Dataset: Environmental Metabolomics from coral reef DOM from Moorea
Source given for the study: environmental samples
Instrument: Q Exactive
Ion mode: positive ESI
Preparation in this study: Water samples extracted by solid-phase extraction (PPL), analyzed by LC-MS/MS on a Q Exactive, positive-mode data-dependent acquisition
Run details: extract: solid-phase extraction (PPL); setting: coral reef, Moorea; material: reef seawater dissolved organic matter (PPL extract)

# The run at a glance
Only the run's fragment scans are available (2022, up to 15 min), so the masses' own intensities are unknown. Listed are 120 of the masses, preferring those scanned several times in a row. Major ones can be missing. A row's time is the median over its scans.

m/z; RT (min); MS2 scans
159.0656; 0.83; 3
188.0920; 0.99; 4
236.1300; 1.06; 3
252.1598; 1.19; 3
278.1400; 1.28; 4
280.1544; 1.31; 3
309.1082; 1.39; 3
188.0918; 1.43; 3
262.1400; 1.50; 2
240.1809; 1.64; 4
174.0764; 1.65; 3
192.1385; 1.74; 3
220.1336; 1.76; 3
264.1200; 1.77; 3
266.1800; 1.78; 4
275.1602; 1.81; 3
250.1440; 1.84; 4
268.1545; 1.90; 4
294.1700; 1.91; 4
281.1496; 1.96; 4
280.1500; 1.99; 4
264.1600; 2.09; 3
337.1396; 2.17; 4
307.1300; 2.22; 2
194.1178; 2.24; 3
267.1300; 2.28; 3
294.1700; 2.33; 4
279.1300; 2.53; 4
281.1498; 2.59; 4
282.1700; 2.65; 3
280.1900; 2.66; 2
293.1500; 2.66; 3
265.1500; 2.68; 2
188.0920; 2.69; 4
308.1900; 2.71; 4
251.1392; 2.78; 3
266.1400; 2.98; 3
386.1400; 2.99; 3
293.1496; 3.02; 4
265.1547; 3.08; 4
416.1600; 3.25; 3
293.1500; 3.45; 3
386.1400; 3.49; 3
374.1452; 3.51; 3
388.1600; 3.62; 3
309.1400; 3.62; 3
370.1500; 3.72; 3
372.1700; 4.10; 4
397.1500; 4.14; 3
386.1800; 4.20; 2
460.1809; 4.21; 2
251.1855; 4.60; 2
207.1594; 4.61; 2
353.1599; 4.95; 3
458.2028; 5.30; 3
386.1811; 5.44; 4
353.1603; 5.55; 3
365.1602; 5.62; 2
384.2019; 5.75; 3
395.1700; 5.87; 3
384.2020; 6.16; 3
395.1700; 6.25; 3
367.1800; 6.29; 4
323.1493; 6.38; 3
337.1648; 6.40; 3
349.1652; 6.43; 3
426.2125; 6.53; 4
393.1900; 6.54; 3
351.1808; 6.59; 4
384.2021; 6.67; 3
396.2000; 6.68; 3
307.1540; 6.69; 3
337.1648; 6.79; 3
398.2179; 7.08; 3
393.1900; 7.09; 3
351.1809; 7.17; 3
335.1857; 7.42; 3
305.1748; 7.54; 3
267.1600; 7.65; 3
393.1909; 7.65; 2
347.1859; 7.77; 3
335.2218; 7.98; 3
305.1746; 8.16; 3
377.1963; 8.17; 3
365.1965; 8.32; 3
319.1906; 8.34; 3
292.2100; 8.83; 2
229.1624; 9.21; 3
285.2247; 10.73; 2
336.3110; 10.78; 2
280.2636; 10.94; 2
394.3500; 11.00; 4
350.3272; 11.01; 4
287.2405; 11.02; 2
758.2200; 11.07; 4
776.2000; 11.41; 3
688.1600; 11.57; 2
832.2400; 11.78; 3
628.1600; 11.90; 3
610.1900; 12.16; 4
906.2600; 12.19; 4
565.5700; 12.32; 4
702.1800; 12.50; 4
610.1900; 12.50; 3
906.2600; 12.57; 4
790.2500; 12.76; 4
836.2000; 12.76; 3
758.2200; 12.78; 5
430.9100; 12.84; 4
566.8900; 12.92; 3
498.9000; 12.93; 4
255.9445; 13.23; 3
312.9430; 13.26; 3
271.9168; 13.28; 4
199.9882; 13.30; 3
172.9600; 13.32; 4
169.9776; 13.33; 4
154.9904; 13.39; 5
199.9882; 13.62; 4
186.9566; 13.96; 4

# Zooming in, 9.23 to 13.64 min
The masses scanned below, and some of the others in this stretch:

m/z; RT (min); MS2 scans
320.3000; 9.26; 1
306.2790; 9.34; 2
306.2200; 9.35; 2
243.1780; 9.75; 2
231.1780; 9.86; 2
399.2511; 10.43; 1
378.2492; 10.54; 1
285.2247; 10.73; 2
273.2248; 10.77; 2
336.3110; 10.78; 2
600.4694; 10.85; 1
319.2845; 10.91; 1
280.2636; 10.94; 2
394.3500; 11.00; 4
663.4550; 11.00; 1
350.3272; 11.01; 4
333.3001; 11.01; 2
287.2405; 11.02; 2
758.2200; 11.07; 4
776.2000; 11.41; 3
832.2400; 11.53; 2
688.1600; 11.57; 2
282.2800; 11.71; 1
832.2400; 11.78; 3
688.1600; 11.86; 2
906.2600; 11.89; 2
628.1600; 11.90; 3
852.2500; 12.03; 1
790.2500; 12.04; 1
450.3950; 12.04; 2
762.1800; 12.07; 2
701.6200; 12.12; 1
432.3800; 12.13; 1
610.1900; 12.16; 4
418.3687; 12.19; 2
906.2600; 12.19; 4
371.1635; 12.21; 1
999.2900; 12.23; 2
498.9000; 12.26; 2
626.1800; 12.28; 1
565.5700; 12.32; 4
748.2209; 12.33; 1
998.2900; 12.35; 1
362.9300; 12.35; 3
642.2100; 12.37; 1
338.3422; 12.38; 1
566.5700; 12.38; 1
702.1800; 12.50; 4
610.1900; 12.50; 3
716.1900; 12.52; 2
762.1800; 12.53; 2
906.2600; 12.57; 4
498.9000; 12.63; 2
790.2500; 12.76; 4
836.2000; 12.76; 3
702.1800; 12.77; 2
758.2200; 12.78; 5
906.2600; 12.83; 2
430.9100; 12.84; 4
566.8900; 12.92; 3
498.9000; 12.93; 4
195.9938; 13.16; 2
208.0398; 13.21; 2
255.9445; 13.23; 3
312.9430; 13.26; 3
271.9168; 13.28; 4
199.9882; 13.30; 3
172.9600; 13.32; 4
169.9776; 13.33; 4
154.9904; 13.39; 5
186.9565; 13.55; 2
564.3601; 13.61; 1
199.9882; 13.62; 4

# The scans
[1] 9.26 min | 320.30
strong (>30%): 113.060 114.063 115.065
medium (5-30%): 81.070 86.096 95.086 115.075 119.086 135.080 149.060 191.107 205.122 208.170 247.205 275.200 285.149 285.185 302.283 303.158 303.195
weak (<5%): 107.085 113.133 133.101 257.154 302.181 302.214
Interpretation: Low-mass fragments fit 119.086 C9H11+, 115.075 C6H11O2+, 113.060 C6H9O2+, 95.086 C7H11+, 86.096 C5H12N+, 81.070 C6H9+.

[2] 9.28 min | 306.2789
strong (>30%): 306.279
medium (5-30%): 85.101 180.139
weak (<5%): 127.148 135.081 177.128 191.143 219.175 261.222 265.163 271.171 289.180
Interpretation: Low-mass fragments fit 135.081 C9H11O+, 127.148 C9H19+, 85.101 C6H13+.

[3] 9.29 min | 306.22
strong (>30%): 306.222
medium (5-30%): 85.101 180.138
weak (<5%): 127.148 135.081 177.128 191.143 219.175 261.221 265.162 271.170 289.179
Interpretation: Low-mass fragments fit 127.148 C9H19+, 85.101 C6H13+.

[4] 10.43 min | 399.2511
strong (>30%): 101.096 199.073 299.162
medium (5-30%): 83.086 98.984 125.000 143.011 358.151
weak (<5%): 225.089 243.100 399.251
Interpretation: [M+H]+, C18H39O7P, CCCCOCCOP(=O)(OCCOCCCC)OCCOCCCC, Tri(butoxyethyl)phosphate [level 2]. (Organic acids and derivatives / Organic phosphoric acids and derivatives).
Assigned peaks:
  m/z 399.251 C18H40O7P+ (precursor)
  m/z 299.162 C12H28O6P+ (*OP(=O)(OCCOCCCC)OCCOCCCC)
  m/z 243.100 C8H20O6P+
  m/z 225.089 C8H18O5P+
  m/z 199.073 C6H16O5P+
  m/z 143.011 C2H8O5P+
  m/z 125.000 C2H6O4P+
  m/z 101.096 C6H13O+ (*CCOCCCC)
  m/z 98.984 H4O4P+
  m/z 83.086 C6H11+

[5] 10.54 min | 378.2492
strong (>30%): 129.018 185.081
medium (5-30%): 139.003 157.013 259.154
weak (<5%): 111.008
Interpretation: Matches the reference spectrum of Tributyl citrate. Formula C18H32O7, ion [M+NH4]+, structure CCCCOC(=O)CC(O)(CC(=O)OCCCC)C(=O)OCCCC. Class: Organic acids and derivatives / Carboxylic acids and derivatives.
Assigned peaks:
  m/z 259.154 C13H23O5+
  m/z 185.081 C9H13O4+
  m/z 157.013 C6H5O5+
  m/z 129.018 C5H5O4+
  m/z 111.008 C5H3O3+

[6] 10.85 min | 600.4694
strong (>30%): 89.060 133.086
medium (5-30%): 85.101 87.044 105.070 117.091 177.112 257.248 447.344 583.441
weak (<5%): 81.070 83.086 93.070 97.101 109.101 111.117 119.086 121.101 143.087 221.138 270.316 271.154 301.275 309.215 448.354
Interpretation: Tentative: Polidocanol (C30H62O10, [M+NH4]+), CCCCCCCCCCCCOCCOCCOCCOCCOCCOCCOCCOCCOCCO, or a close isomer. Chain, branch and double-bond positions are not determined. Belongs to Organic oxygen compounds / Organooxygen compounds.
Assigned peaks:
  m/z 583.441 C30H63O10+ loss of NH3
  m/z 301.275 C18H37O3+
  m/z 257.248 C16H33O2+
  m/z 177.112 C8H17O4+
  m/z 133.086 C6H13O3+
  m/z 117.091 C6H13O2+
  m/z 89.060 C4H9O2+
  m/z 85.101 C6H13+

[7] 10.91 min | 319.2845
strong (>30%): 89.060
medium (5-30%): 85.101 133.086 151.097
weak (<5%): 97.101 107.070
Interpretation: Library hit: Triethylene Glycol Monododecyl Ether; C18H38O4; [M+H]+; CCCCCCCCCCCCOCCOCCOCCO. The spectrum does not place double bonds or branches.
Assigned peaks:
  m/z 151.097 C6H15O4+
  m/z 107.070 C4H11O3+
  m/z 97.101 C7H13+
  m/z 85.101 C6H13+

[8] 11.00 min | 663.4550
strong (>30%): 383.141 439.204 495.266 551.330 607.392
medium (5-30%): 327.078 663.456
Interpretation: C42H63O4P, seen as [M+H]+. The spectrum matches Tris(2,4-di-tert-butylphenyl)phosphate, CC(C)(C)c1ccc(OP(=O)(Oc2ccc(C(C)(C)C)cc2C(C)(C)C)Oc2ccc(C(C)(C)C)cc2C(C)(C)C)c(C(C)(C)C)c1 (MSI level 2). Class: Organic phosphoric acids and derivatives.
Assigned peaks:
  m/z 663.456 C42H64O4P+ (precursor)
  m/z 607.392 C38H56O4P+ loss of C4H8
  m/z 551.330 C34H48O4P+
  m/z 495.266 C30H40O4P+
  m/z 439.204 C26H32O4P+
  m/z 383.141 C22H24O4P+

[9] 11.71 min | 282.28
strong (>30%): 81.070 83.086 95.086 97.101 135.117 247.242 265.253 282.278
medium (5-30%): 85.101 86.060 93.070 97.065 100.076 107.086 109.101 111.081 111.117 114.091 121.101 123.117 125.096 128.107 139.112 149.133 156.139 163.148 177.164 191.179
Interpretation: C18H35NO, seen as [M+H]+: FA 18:1 amide. (fatty acid amide).
Assigned peaks:
  m/z 282.278 C18H36NO+ (precursor)
  m/z 265.253 C18H33O+ loss of NH3
  m/z 247.242 C18H31+ loss of H2O + NH3
  m/z 156.139 C9H18NO+
  m/z 149.133 C11H17+
  m/z 139.112 C9H15O+
  m/z 135.117 C10H15+
  m/z 128.107 C7H14NO+
  m/z 125.096 C8H13O+
  m/z 123.117 C9H15+
  m/z 121.101 C9H13+
  m/z 114.091 C6H12NO+
  m/z 111.117 C8H15+
  m/z 111.081 C7H11O+
  m/z 109.101 C8H13+
  m/z 107.086 C8H11+
  m/z 100.076 C5H10NO+
  m/z 97.101 C7H13+
  m/z 97.065 C6H9O+
  m/z 95.086 C7H11+
  m/z 93.070 C7H9+
  m/z 86.060 C4H8NO+
  m/z 85.101 C6H13+
  m/z 83.086 C6H11+
  m/z 81.070 C6H9+

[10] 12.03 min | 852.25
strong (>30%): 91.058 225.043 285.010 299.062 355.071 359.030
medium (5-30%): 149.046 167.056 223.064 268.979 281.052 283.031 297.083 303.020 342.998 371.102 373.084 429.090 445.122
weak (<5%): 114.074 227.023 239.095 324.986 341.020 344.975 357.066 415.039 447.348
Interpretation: Likely siloxane background ion. Estimated probability 0.95.

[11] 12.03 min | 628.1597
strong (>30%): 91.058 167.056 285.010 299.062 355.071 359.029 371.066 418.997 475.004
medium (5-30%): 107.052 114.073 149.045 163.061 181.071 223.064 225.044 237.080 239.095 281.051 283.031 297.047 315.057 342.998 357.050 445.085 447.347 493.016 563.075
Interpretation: Likely siloxane background ion. Estimated probability 0.95.

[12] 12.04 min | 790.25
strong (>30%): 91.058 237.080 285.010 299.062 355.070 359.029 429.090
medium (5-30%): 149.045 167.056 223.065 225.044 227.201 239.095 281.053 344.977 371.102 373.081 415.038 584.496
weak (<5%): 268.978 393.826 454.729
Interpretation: Likely siloxane background ion. Estimated probability 0.95.

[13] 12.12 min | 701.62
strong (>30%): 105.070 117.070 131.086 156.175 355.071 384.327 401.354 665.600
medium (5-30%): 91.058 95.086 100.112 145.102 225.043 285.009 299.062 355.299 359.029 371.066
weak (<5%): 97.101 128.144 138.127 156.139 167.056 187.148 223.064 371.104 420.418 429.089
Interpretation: Low-mass fragments fit 156.175 C10H22N+, 145.102 C11H13+, 131.086 C10H11+, 117.070 C9H9+, 105.070 C8H9+, 100.112 C6H14N+, 95.086 C7H11+.

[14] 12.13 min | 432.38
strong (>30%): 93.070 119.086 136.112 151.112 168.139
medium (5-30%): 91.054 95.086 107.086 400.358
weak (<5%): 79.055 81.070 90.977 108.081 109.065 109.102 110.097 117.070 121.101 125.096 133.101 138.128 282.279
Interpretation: Low-mass fragments fit 168.139 C10H18NO+, 151.112 C10H15O+, 136.112 C9H14N+, 119.086 C9H11+, 107.086 C8H11+, 95.086 C7H11+, 93.070 C7H9+, 91.054 C7H7+.

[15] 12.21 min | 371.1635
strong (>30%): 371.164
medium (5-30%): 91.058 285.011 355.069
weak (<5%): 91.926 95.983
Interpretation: Likely siloxane background ion. A better scan would help confirm this. Estimated probability 0.93.

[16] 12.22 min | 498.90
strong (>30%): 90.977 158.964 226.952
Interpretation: Likely salt cluster ion. Estimated probability 0.96.

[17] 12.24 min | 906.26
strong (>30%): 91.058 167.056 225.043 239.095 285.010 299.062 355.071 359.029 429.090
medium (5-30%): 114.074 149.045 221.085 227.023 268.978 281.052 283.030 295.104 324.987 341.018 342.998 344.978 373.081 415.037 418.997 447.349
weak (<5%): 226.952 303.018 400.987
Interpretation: Likely siloxane background ion. Estimated probability 0.95.

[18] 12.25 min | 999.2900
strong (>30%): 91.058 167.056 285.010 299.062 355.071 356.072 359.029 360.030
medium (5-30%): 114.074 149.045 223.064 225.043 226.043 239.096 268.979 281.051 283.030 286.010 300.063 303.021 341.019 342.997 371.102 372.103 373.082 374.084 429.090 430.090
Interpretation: Likely siloxane background ion. Estimated probability 0.95.

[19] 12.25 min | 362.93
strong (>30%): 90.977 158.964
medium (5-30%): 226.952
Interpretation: Likely salt cluster ion. Estimated probability 0.97.

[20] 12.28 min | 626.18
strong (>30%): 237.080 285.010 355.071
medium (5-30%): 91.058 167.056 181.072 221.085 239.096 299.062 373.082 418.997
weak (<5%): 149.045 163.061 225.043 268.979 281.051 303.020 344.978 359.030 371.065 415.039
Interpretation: Likely siloxane background ion. Estimated probability 0.95.

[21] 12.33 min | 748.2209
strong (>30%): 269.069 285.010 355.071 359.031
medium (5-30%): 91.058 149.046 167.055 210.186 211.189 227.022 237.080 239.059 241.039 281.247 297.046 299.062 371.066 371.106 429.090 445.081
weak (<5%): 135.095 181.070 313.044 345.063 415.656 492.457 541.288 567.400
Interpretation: Likely siloxane background ion. Estimated probability 0.95.

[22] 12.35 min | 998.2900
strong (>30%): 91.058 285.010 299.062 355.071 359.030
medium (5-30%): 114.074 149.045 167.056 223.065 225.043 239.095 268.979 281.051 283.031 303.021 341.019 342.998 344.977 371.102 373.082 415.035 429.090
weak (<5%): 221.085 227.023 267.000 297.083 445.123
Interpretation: Likely siloxane background ion. Estimated probability 0.95.

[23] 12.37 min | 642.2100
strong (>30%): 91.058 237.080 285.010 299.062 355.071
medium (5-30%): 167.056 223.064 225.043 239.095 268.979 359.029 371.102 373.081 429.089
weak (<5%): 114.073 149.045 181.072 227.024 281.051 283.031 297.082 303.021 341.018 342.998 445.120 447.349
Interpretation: Likely siloxane background ion. Estimated probability 0.95.

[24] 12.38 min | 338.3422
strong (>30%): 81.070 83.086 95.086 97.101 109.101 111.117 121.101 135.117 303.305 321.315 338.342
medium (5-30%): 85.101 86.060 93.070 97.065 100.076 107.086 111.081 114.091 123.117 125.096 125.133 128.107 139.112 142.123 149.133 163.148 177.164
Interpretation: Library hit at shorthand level: FA 22:1 amide | C22H43NO | [M+H]+. Compound class: fatty acid amide.
Assigned peaks:
  m/z 338.342 C22H44NO+ (precursor)
  m/z 321.315 C22H41O+ loss of NH3
  m/z 303.305 C22H39+ loss of H2O + NH3
  m/z 177.164 C13H21+
  m/z 163.148 C12H19+
  m/z 149.133 C11H17+
  m/z 142.123 C8H16NO+
  m/z 139.112 C9H15O+
  m/z 135.117 C10H15+
  m/z 128.107 C7H14NO+
  m/z 125.133 C9H17+
  m/z 125.096 C8H13O+
  m/z 123.117 C9H15+
  m/z 121.101 C9H13+
  m/z 114.091 C6H12NO+
  m/z 111.117 C8H15+
  m/z 111.081 C7H11O+
  m/z 109.101 C8H13+
  m/z 107.086 C8H11+
  m/z 100.076 C5H10NO+
  m/z 97.101 C7H13+
  m/z 97.065 C6H9O+
  m/z 95.086 C7H11+
  m/z 93.070 C7H9+
  m/z 86.060 C4H8NO+
  m/z 85.101 C6H13+
  m/z 83.086 C6H11+
  m/z 81.070 C6H9+

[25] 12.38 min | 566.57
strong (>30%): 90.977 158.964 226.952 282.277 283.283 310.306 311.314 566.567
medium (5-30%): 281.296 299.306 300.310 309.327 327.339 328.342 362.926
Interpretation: The ion is C36H73N2O2+. What was isolated is the M+1 isotope of that ion.

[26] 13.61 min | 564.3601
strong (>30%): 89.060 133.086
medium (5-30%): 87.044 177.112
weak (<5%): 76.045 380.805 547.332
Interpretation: [M+NH4]+ of C24H50O13. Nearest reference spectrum dodecaethylene glycol, OCCOCCOCCOCCOCCOCCOCCOCCOCCOCCOCCOCCO; the fit is partial, so an isomer is as likely. Class: Organic oxygen compounds > Organooxygen compounds.
Assigned peaks:
  m/z 547.332 C24H51O13+ loss of NH3
  m/z 177.112 C8H17O4+
  m/z 133.086 C6H13O3+
  m/z 89.060 C4H9O2+
  m/z 87.044 C4H7O2+

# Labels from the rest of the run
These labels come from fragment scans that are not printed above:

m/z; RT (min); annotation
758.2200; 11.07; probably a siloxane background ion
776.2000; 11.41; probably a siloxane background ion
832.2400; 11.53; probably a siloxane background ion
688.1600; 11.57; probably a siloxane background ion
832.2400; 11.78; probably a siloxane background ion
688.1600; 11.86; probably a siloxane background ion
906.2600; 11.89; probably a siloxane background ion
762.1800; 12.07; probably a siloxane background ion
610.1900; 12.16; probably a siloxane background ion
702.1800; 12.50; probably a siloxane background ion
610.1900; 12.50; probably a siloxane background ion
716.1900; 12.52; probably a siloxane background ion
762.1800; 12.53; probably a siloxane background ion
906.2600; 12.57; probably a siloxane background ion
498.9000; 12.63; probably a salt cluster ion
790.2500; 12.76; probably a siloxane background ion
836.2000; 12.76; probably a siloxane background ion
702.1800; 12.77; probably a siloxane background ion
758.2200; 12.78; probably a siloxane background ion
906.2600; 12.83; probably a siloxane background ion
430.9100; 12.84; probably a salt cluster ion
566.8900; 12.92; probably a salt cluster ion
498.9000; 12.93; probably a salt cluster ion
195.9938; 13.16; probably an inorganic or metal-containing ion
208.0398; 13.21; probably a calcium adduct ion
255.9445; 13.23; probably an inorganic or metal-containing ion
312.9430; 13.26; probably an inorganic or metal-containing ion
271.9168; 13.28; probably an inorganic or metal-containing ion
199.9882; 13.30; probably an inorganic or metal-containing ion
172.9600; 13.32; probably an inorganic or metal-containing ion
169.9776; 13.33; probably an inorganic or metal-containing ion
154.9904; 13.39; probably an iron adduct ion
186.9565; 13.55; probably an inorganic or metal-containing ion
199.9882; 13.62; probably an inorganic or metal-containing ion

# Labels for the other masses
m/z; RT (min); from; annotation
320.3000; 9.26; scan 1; unknown
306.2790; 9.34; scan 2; unknown
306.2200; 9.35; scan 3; unknown
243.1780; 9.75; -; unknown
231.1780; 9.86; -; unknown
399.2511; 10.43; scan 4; putatively Tri(butoxyethyl)phosphate, C18H39O7P [M+H]+, usually a lab contaminant
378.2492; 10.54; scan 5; putatively Tributyl citrate, C18H32O7 [M+NH4]+, usually a lab contaminant
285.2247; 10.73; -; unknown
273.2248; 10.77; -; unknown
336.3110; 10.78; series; probably a PEG-type polymer or detergent, in a series with steps of C2H4O
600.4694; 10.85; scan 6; tentatively Polidocanol or an isomer, C30H62O10 [M+NH4]+, usually a lab contaminant
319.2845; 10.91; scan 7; putatively Triethylene Glycol Monododecyl Ether or an isomer, C18H38O4 [M+H]+, usually a lab contaminant
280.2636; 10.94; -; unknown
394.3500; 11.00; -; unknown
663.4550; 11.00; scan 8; putatively Tris(2,4-di-tert-butylphenyl)phosphate, C42H63O4P [M+H]+, usually a lab contaminant
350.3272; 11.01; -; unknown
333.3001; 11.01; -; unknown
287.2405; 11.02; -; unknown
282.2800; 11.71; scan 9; putatively FA 18:1 amide, C18H35NO [M+H]+, usually a lab contaminant
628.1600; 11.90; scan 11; probably a siloxane background ion
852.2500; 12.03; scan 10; probably a siloxane background ion
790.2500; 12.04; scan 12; probably a siloxane background ion
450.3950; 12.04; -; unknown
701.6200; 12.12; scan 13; unknown
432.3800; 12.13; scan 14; unknown
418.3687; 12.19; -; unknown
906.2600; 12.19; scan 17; probably a siloxane background ion
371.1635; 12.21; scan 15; probably a siloxane background ion
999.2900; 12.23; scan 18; probably a siloxane background ion
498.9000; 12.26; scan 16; probably a salt cluster ion
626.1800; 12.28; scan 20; probably a siloxane background ion
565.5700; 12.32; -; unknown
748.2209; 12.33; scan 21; probably a siloxane background ion
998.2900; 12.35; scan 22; probably a siloxane background ion
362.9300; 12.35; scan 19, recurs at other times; probably a salt cluster ion (perhaps background, or a peak's tail)
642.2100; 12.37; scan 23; probably a siloxane background ion
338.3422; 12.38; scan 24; putatively FA 22:1 amide, C22H43NO [M+H]+, usually a lab contaminant
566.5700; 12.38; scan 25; perhaps an isotope peak of C36H73N2O2+
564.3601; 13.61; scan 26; tentatively dodecaethylene glycol or an isomer, C24H50O13 [M+NH4]+, usually a lab contaminant